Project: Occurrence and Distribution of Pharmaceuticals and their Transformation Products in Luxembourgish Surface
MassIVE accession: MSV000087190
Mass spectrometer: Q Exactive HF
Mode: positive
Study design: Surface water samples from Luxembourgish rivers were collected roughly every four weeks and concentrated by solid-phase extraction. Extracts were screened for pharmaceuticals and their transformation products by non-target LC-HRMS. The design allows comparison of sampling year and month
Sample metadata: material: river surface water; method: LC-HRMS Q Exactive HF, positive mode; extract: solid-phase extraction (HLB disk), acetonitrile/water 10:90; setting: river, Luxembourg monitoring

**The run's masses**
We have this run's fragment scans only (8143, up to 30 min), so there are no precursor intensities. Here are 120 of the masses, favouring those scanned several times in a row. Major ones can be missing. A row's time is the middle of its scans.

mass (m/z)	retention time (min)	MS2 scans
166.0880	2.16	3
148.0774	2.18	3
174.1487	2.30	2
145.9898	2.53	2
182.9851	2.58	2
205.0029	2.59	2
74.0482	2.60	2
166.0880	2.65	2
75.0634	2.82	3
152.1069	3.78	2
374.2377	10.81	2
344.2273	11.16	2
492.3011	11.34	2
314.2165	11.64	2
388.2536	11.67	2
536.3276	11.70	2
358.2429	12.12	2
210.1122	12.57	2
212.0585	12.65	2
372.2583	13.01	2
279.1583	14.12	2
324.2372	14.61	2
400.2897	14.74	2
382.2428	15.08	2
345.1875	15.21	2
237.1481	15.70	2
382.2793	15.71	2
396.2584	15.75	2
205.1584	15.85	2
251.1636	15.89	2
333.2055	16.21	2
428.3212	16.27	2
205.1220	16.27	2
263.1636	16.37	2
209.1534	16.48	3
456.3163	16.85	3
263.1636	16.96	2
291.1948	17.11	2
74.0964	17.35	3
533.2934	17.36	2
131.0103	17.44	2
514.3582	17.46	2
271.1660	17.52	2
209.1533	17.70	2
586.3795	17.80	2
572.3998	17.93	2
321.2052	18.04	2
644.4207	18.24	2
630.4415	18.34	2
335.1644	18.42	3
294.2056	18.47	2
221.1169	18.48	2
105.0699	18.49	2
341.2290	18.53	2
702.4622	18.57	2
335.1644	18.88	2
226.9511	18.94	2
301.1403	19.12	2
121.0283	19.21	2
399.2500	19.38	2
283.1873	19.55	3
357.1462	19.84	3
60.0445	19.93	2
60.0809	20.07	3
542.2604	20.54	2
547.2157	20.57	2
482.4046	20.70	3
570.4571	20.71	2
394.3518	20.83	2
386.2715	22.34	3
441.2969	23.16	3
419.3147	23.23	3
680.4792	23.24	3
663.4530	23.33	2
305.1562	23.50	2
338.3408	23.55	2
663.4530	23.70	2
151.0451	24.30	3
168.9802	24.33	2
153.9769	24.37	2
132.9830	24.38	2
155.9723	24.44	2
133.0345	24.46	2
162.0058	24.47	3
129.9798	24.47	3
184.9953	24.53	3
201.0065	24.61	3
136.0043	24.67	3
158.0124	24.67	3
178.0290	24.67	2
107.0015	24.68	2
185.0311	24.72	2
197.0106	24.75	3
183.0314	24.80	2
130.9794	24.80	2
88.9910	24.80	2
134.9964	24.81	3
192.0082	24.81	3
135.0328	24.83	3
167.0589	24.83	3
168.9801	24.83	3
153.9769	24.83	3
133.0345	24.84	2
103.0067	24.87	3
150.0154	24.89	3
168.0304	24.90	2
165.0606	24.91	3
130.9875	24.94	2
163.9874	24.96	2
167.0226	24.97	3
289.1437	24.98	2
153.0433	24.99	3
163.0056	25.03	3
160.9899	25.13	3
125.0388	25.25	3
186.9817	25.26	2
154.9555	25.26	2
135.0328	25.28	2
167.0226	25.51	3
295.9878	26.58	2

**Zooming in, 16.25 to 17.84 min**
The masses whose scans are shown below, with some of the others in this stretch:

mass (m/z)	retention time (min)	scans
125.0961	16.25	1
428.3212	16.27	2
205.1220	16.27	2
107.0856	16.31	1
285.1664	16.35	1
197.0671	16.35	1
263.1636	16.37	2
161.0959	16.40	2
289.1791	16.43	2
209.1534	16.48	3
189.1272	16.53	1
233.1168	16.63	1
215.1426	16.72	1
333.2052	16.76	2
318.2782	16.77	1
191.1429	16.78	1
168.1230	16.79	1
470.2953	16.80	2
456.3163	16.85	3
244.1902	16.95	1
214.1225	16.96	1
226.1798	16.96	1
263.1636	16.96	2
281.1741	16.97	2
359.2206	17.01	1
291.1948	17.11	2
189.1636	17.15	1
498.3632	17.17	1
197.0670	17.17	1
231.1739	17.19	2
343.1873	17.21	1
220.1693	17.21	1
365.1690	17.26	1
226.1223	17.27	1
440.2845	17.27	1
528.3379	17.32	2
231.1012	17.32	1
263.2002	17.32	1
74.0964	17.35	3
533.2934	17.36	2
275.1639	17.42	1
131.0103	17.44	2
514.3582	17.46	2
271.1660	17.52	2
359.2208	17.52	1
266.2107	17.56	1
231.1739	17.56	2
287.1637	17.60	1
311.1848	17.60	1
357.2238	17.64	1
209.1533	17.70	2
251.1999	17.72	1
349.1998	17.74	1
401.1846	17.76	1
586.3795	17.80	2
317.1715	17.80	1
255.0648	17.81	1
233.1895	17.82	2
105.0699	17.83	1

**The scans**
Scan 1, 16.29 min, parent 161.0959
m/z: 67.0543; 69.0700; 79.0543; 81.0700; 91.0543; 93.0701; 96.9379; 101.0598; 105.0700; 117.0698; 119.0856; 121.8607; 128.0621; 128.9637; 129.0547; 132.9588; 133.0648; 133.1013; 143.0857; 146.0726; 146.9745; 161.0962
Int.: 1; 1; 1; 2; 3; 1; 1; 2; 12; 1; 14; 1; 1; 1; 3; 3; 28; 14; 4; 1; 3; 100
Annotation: Composition C11H13O+; not identified further. Possibly formed in the source.
Annotated peaks: 67.0543: C5H7+ (C6H6O lost) | 69.0700: C5H9+ (C6H4O lost) | 81.0700: C6H9+ (C5H4O lost) | 91.0543: C7H7+ (C4H6O lost) | 105.0700: C8H9+ (C3H4O lost) | 117.0698: C9H9+ (C2H4O lost) | 119.0856: C9H11+ (C2H2O lost) | 133.0648: C9H9O+ (C2H4 lost) | 133.1013: C10H13+ (CO lost) | 143.0857: C11H11+ (H2O lost) | 161.0962: C11H13O+ (precursor)

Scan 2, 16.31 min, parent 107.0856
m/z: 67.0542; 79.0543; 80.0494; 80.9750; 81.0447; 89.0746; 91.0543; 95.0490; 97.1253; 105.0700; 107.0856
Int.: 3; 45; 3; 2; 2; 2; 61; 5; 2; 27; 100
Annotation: Composition C8H11+; not identified further. Possibly formed in the source.
Annotated peaks: 67.0542: C5H7+ (C3H4 lost) | 79.0543: C6H7+ (C2H4 lost) | 91.0543: C7H7+ (CH4 lost) | 107.0856: C8H11+ (precursor)

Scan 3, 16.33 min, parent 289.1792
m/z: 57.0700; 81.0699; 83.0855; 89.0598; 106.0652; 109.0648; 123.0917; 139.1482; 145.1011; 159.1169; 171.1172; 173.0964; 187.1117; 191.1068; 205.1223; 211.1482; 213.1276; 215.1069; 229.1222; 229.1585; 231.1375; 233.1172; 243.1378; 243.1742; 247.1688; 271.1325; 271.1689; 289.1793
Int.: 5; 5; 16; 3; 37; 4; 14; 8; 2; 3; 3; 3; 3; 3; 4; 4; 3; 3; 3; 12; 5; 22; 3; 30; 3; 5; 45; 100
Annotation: Composition C18H25O3+; not identified further.
Structure candidates for C18H24O3 [M+H]+, most likely first: CC(C=CC1(O)C(C)=C(C2CC2)C(=O)CC1(C)C)=CC=O: 21% | CC(=O)C=CC=C(C)C=CC1=C(C)C(=O)C(O)CC1(C)C: 15% | CC1C=C2C3C(CCC2(C)C)OC(=O)C32CCC(=O)C12C: 6% | CC1(C)C(=O)CCC2(C)C3=CC(=O)CCC3(C=O)CCC12: 4% | other: 54%
Annotated peaks: 57.0700: C4H9+ | 81.0699: C6H9+ | 83.0855: C6H11+ | 109.0648: C7H9O+ | 139.1482: C10H19+ | 145.1011: C11H13+ | 159.1169: C12H15+ | 171.1172: C13H15+ | 173.0964: C12H13O+ | 187.1117: C13H15O+ | 191.1068: C12H15O2+ (C6H10O lost) | 205.1223: C13H17O2+ (C5H8O lost) | 211.1482: C16H19+ (C2H6O3 lost) | 213.1276: C15H17O+ (C3H8O2 lost) | 215.1069: C14H15O2+ (C4H10O lost) | 229.1222: C15H17O2+ (C3H8O lost) | 229.1585: C16H21O+ (C2H4O2 lost) | 231.1375: C15H19O2+ (C3H6O lost) | 233.1172: C14H17O3+ (C4H8 lost) | 243.1378: C16H19O2+ (C2H6O lost) | 243.1742: C17H23O+ (CH2O2 lost) | 247.1688: C16H23O2+ (C2H2O lost) | 271.1689: C18H23O2+ (H2O lost) | 289.1793: C18H25O3+ (precursor)

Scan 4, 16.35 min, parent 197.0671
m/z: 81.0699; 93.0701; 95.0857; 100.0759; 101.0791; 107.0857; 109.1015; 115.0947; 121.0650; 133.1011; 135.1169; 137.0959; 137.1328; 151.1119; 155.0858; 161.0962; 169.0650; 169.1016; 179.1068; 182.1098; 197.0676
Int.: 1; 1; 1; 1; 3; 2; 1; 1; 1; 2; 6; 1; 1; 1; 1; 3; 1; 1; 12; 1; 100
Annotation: Low-mass fragments fit 100.0759 C5H10NO+, 93.0701 C7H9+, 81.0699 C6H9+. No formula scored well. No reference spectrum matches.

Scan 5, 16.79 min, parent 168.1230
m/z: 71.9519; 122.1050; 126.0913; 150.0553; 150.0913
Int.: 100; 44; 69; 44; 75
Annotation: Best ion formula, uncertain: C6H18NO4+. This ion alone may not settle the call.

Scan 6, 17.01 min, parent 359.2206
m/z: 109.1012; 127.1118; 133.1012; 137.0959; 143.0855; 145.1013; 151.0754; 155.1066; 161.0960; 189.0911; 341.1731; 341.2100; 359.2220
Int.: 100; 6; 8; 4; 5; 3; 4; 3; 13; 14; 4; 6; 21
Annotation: Composition C22H31O4+; not identified further.
Annotated peaks: 109.1012: C8H13+ | 127.1118: C8H15O+ | 133.1012: C10H13+ | 143.0855: C11H11+ | 151.0754: C9H11O2+ | 161.0960: C11H13O+ | 189.0911: C12H13O2+ | 341.2100: C22H29O3+ (H2O lost) | 359.2220: C22H31O4+ (precursor)

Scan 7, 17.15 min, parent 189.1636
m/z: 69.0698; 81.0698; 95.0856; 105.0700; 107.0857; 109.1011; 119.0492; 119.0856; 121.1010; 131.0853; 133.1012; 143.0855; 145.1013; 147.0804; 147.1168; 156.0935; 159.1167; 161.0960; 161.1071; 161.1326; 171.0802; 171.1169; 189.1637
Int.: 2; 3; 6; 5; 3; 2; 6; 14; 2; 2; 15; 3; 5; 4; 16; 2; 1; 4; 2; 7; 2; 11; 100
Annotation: Composition C14H21+; not identified further.
Annotated peaks: 69.0698: C5H9+ | 81.0698: C6H9+ | 95.0856: C7H11+ (C7H10 lost) | 105.0700: C8H9+ (C6H12 lost) | 107.0857: C8H11+ (C6H10 lost) | 109.1011: C8H13+ (C6H8 lost) | 119.0856: C9H11+ (C5H10 lost) | 121.1010: C9H13+ (C5H8 lost) | 131.0853: C10H11+ (C4H10 lost) | 133.1012: C10H13+ (C4H8 lost) | 145.1013: C11H13+ (C3H8 lost) | 147.1168: C11H15+ (C3H6 lost) | 159.1167: C12H15+ (C2H6 lost) | 161.1326: C12H17+ (C2H4 lost) | 189.1637: C14H21+ (precursor)

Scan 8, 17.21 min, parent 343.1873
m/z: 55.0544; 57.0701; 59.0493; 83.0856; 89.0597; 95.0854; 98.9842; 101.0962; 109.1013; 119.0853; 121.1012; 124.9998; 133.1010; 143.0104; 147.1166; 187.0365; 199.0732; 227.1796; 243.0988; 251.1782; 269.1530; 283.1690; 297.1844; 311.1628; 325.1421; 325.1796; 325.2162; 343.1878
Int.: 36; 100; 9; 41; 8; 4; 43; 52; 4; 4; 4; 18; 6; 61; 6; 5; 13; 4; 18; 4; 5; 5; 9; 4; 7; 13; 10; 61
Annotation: Likely formula C14H31O7P ([M+H]+, ion C14H32O7P+). Likely class: Organic phosphoric acids and derivatives.
Annotated peaks: 55.0544: C4H7+ | 57.0701: C4H9+ | 59.0493: C3H7O+ | 83.0856: C6H11+ | 89.0597: C4H9O2+ | 98.9842: H4O4P+ | 101.0962: C6H13O+ | 109.1013: C8H13+ | 119.0853: C9H11+ | 121.1012: C9H13+ | 124.9998: C2H6O4P+ | 133.1010: C10H13+ | 143.0104: C2H8O5P+ | 147.1166: C11H15+ | 187.0365: C4H12O6P+ | 199.0732: C6H16O5P+ | 243.0988: C8H20O6P+ | 311.1628: C13H28O6P+ (CH4O lost) | 343.1878: C14H32O7P+ (precursor)

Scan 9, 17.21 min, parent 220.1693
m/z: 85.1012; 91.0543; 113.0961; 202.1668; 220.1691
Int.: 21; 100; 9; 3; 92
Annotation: Composition C14H22NO+; not identified further.
Annotated peaks: 85.1012: C6H13+ | 91.0543: C7H7+ | 113.0961: C7H13O+ | 220.1691: C14H22NO+ (precursor)

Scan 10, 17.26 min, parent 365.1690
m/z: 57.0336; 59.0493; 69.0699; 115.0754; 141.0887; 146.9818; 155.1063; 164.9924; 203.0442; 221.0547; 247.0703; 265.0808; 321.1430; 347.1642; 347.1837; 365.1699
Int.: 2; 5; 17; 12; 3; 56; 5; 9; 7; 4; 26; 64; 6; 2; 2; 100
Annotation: Comes out with scan 8, and together they fit one molecule, C14H31O7P, as [M+H]+ there and [M+Na]+ here. Likely bis(2-butoxyethyl) 2-hydroxyethyl phosphate, CCCCOCCOP(=O)(OCCO)OCCOCCCC (C14H31O7P, [M+Na]+). Likely class: Organic phosphoric acids and derivatives.
Structure candidates for C14H31O7P [M+Na]+, most likely first: bis(2-butoxyethyl) 2-hydroxyethyl phosphate, CCCCOCCOP(=O)(OCCO)OCCOCCCC: 71% | other: 29%
Annotated peaks: 59.0493: C3H7O+ | 69.0699: C5H9+ | 115.0754: C6H11O2+ | 141.0887: C6H14NaO2+ | 146.9818: C2H5NaO4P+ | 155.1063: C9H15O2+ | 164.9924: C2H7NaO5P+ | 203.0442: C6H13NaO4P+ | 221.0547: C6H15NaO5P+ | 247.0703: C8H17NaO5P+ | 265.0808: C8H19NaO6P+ | 321.1430: C12H27NaO6P+ (C2H4O lost) | 365.1699: C14H31NaO7P+ (precursor)

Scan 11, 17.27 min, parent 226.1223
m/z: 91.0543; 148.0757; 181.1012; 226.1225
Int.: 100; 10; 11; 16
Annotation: Likely formula C15H15NO ([M+H]+, ion C15H16NO+).
Structure candidates for C15H15NO [M+H]+, most likely first: N,N-dibenzylformamide, O=CN(Cc1ccccc1)Cc1ccccc1: 35% | N-Benzyl-2-phenylacetamide, O=C(Cc1ccccc1)NCc1ccccc1: 12% | other: 53%
Annotated peaks: 91.0543: C7H7+ | 148.0757: C9H10NO+ (C6H6 lost) | 181.1012: C14H13+ (CH3NO lost) | 226.1225: C15H16NO+ (precursor)

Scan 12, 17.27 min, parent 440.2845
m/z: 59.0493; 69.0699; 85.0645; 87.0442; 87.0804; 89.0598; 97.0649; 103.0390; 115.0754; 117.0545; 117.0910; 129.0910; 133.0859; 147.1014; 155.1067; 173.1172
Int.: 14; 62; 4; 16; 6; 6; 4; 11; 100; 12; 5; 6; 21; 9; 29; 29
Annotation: Best ion formula, uncertain: C20H42NO9+.
Annotated peaks: 59.0493: C3H7O+ | 69.0699: C5H9+ | 87.0442: C4H7O2+ | 87.0804: C5H11O+ | 89.0598: C4H9O2+ | 103.0390: C4H7O3+ | 115.0754: C6H11O2+ | 117.0545: C5H9O3+ | 117.0910: C6H13O2+ | 129.0910: C7H13O2+ | 133.0859: C6H13O3+ | 147.1014: C7H15O3+ | 155.1067: C9H15O2+ | 173.1172: C9H17O3+

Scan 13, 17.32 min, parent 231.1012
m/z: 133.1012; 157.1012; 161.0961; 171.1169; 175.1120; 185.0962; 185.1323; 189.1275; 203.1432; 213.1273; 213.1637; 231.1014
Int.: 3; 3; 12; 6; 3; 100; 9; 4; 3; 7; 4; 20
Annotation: Likely formula C14H14O3 ([M+H]+, ion C14H15O3+).
Annotated peaks: 161.0961: C11H13O+ (C3H2O2 lost) | 185.0962: C13H13O+ (CH2O2 lost) | 231.1014: C14H15O3+ (precursor)

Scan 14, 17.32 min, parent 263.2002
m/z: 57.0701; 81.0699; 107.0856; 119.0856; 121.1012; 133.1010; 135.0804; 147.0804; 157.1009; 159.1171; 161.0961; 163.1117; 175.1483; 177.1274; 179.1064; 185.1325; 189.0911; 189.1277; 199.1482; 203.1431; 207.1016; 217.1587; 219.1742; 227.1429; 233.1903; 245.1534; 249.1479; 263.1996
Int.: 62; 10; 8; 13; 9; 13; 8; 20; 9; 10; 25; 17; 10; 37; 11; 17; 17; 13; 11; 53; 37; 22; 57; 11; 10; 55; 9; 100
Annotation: Composition C17H27O2+; not identified further. Likely class: Benzene and substituted derivatives.
Annotated peaks: 57.0701: C4H9+ | 81.0699: C6H9+ | 107.0856: C8H11+ | 119.0856: C9H11+ | 121.1012: C9H13+ | 133.1010: C10H13+ | 135.0804: C9H11O+ | 147.0804: C10H11O+ | 159.1171: C12H15+ | 161.0961: C11H13O+ | 163.1117: C11H15O+ | 175.1483: C13H19+ (C4H8O2 lost) | 177.1274: C12H17O+ (C5H10O lost) | 179.1064: C11H15O2+ (C6H12 lost) | 185.1325: C14H17+ | 189.1277: C13H17O+ (C4H10O lost) | 199.1482: C15H19+ | 203.1431: C14H19O+ (C3H8O lost) | 217.1587: C15H21O+ (C2H6O lost) | 219.1742: C15H23O+ (C2H4O lost) | 233.1903: C16H25O+ (CH2O lost) | 263.1996: C17H27O2+ (precursor)

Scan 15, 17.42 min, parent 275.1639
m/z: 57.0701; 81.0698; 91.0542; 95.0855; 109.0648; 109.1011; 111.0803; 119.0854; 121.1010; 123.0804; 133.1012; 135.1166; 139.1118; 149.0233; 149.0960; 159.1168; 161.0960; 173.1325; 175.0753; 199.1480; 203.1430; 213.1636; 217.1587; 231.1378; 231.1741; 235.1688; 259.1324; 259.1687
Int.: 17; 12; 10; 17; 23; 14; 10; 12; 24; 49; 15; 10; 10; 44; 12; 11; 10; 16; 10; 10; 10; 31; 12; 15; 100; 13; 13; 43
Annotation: Best ion formula, uncertain: C17H23O3+.
Annotated peaks: 57.0701: C4H9+ | 81.0698: C6H9+ | 91.0542: C7H7+ | 95.0855: C7H11+ | 109.0648: C7H9O+ | 109.1011: C8H13+ | 111.0803: C7H11O+ | 119.0854: C9H11+ | 121.1010: C9H13+ | 123.0804: C8H11O+ | 133.1012: C10H13+ | 135.1166: C10H15+ | 139.1118: C9H15O+ | 149.0233: C8H5O3+ | 149.0960: C10H13O+ | 159.1168: C12H15+ | 161.0960: C11H13O+ | 173.1325: C13H17+ | 175.0753: C11H11O2+ | 199.1480: C15H19+ (C2H4O3 lost) | 203.1430: C14H19O+ (C3H4O2 lost) | 213.1636: C16H21+ (CH2O3 lost) | 217.1587: C15H21O+ (C2H2O2 lost) | 231.1378: C15H19O2+ (C2H4O lost) | 231.1741: C16H23O+ (CO2 lost) | 259.1324: C16H19O3+ (CH4 lost)

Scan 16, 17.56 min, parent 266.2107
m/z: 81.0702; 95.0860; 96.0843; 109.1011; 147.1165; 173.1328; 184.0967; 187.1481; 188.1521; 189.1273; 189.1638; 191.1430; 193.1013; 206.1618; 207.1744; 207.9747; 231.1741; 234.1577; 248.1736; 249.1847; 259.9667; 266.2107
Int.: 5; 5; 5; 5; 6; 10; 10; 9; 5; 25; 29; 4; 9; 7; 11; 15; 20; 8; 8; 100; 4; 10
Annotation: Likely formula C16H24O2 ([M+NH4]+, ion C16H28NO2+).
Annotated peaks: 81.0702: C6H9+ | 95.0860: C7H11+ | 109.1011: C8H13+ | 147.1165: C11H15+ | 173.1328: C13H17+ | 187.1481: C14H19+ | 189.1273: C13H17O+ | 189.1638: C14H21+ (C2H7NO2 lost) | 191.1430: C13H19O+ (C3H9NO lost) | 207.1744: C14H23O+ (C2H5NO lost) | 231.1741: C16H23O+ (H2O + NH3 lost) | 249.1847: C16H25O2+ (NH3 lost) | 266.2107: C16H28NO2+ (precursor)

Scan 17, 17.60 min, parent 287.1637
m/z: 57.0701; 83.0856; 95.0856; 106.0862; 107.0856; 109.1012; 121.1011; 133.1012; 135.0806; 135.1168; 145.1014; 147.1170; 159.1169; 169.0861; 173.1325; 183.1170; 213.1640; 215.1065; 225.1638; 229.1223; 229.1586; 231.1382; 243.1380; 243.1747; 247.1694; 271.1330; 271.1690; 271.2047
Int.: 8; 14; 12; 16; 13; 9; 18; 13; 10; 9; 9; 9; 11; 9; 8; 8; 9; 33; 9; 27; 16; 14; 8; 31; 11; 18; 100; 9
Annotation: Composition C18H23O3+; not identified further.
Annotated peaks: 57.0701: C4H9+ | 83.0856: C6H11+ | 95.0856: C7H11+ | 107.0856: C8H11+ | 109.1012: C8H13+ | 121.1011: C9H13+ | 133.1012: C10H13+ | 135.0806: C9H11O+ | 135.1168: C10H15+ | 145.1014: C11H13+ | 147.1170: C11H15+ | 159.1169: C12H15+ | 169.0861: C9H13O3+ | 173.1325: C13H17+ | 183.1170: C14H15+ | 213.1640: C16H21+ (C2H2O3 lost) | 215.1065: C14H15O2+ (C4H8O lost) | 225.1638: C17H21+ (CH2O3 lost) | 229.1223: C15H17O2+ (C3H6O lost) | 229.1586: C16H21O+ (C2H2O2 lost) | 231.1382: C15H19O2+ (C3H4O lost) | 243.1380: C16H19O2+ (C2H4O lost) | 243.1747: C17H23O+ (CO2 lost) | 271.1330: C17H19O3+ (CH4 lost)

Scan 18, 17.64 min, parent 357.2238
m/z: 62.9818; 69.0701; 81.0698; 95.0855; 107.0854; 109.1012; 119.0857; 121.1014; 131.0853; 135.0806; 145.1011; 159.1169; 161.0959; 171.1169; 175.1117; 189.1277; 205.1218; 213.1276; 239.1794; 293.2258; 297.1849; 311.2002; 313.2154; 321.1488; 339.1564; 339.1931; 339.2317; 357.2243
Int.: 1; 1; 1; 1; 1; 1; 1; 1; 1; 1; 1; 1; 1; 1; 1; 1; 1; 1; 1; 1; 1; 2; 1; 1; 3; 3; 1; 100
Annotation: Low-mass fragments fit 171.1169 C13H15+, 159.1169 C12H15+, 145.1011 C11H13+, 135.0806 C9H11O+, 131.0853 C10H11+, 121.1014 C9H13+, 119.0857 C9H11+, 109.1012 C8H13+, 107.0854 C8H11+, 95.0855 C7H11+, 81.0698 C6H9+, 69.0701 C5H9+. No formula scored well. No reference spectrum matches.

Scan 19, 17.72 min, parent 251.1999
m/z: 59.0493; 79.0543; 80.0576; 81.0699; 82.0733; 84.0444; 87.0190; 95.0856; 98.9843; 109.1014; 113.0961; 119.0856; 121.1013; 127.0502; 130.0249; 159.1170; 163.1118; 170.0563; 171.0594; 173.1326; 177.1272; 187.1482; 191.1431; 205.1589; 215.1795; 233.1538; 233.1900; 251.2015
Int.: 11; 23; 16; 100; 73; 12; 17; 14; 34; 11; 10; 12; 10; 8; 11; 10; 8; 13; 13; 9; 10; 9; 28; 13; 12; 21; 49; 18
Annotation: Likely formula C16H26O2 ([M+H]+, ion C16H27O2+).
Annotated peaks: 59.0493: C3H7O+ | 79.0543: C6H7+ | 81.0699: C6H9+ | 95.0856: C7H11+ | 109.1014: C8H13+ | 113.0961: C7H13O+ | 119.0856: C9H11+ | 121.1013: C9H13+ | 163.1118: C11H15O+ (C5H12O lost) | 173.1326: C13H17+ | 177.1272: C12H17O+ (C4H10O lost) | 187.1482: C14H19+ | 191.1431: C13H19O+ (C3H8O lost) | 205.1589: C14H21O+ (C2H6O lost) | 215.1795: C16H23+ (2 H2O lost) | 233.1900: C16H25O+ (H2O lost) | 251.2015: C16H27O2+ (precursor)

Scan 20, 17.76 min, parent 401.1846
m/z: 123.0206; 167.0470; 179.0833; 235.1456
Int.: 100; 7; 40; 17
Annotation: Probably not a sample metabolite as such: calcium adduct ion, CaC18H33O7+.

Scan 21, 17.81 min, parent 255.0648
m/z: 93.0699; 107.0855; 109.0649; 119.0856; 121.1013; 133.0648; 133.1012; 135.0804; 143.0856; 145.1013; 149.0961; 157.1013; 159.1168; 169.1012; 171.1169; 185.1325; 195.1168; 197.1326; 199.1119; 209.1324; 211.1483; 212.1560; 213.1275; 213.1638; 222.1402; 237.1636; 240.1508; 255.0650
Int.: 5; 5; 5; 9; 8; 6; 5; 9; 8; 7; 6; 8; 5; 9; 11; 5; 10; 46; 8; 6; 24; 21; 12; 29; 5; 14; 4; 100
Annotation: Low-mass fragments fit 143.0856 C11H11+, 119.0856 C9H11+, 109.0649 C7H9O+, 93.0699 C7H9+. No formula scored well. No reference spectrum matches.

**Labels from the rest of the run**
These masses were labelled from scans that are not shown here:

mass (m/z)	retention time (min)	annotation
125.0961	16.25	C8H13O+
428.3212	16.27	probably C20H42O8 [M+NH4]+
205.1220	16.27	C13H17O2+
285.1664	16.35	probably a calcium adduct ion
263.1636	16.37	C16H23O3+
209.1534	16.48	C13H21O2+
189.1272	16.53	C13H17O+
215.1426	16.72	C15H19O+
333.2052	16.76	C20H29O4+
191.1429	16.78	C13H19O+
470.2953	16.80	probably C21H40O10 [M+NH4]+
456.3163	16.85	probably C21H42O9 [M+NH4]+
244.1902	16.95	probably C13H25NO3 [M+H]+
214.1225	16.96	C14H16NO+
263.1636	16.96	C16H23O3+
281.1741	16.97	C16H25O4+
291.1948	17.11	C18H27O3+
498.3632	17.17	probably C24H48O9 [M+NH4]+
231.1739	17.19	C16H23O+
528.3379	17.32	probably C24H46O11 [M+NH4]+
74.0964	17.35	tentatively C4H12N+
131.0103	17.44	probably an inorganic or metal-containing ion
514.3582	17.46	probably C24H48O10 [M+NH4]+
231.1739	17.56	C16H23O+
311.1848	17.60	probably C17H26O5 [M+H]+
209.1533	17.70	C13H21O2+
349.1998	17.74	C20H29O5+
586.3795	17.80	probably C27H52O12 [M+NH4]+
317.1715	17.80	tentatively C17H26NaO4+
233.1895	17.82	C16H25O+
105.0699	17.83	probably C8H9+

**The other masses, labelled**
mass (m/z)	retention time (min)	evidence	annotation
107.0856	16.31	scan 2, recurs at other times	C8H11+ (perhaps background, or a peak's tail)
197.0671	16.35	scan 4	no label
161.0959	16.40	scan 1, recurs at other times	C11H13O+ (perhaps background, or a peak's tail)
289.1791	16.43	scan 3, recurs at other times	C18H25O3+ (perhaps background, or a peak's tail)
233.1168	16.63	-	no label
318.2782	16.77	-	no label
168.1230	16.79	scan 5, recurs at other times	tentatively C6H18NO4+ (perhaps background, or a peak's tail)
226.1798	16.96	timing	probably [M+H-H2O]+ of the molecule that gives 244.1902 (C13H25NO3)
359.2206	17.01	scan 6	C22H31O4+
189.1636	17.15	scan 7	C14H21+
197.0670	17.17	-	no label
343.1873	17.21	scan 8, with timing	probably [M+H]+ of the molecule that gives 365.1690 (likely bis(2-butoxyethyl) 2-hydroxyethyl phosphate), usually a lab contaminant
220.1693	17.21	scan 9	C14H22NO+
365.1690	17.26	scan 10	likely bis(2-butoxyethyl) 2-hydroxyethyl phosphate, C14H31O7P [M+Na]+, usually a lab contaminant
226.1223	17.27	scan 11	probably C15H15NO [M+H]+
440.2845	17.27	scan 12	tentatively C20H42NO9+
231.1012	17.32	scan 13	probably C14H14O3 [M+H]+
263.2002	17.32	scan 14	C17H27O2+
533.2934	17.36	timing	probably [M+Na]+ of the molecule that gives 528.3379 (C24H46O11)
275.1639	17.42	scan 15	tentatively C17H23O3+
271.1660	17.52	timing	probably [M+Na]+ of the molecule that gives 266.2107 (C16H24O2)
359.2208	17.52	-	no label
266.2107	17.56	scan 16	probably C16H24O2 [M+NH4]+
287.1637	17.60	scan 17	C18H23O3+
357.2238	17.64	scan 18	no label
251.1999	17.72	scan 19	probably C16H26O2 [M+H]+
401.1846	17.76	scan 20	probably a calcium adduct ion
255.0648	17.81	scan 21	no label

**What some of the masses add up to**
- At 16.95 min, 2 masses probably come from one molecule, C13H25NO3: 244.1902 [M+H]+ and 226.1798 [M+H-H2O]+.
- At 17.26 min, 2 masses probably come from one molecule, likely bis(2-butoxyethyl) 2-hydroxyethyl phosphate (C14H31O7P), usually a lab contaminant: 365.1690 [M+Na]+ and 343.1873 [M+H]+.
- At 17.32 min, 2 masses probably come from one molecule, C24H46O11: 528.3379 [M+NH4]+ and 533.2934 [M+Na]+.
- At 17.56 min, 2 masses probably come from one molecule, C16H24O2: 266.2107 [M+NH4]+ and 271.1660 [M+Na]+.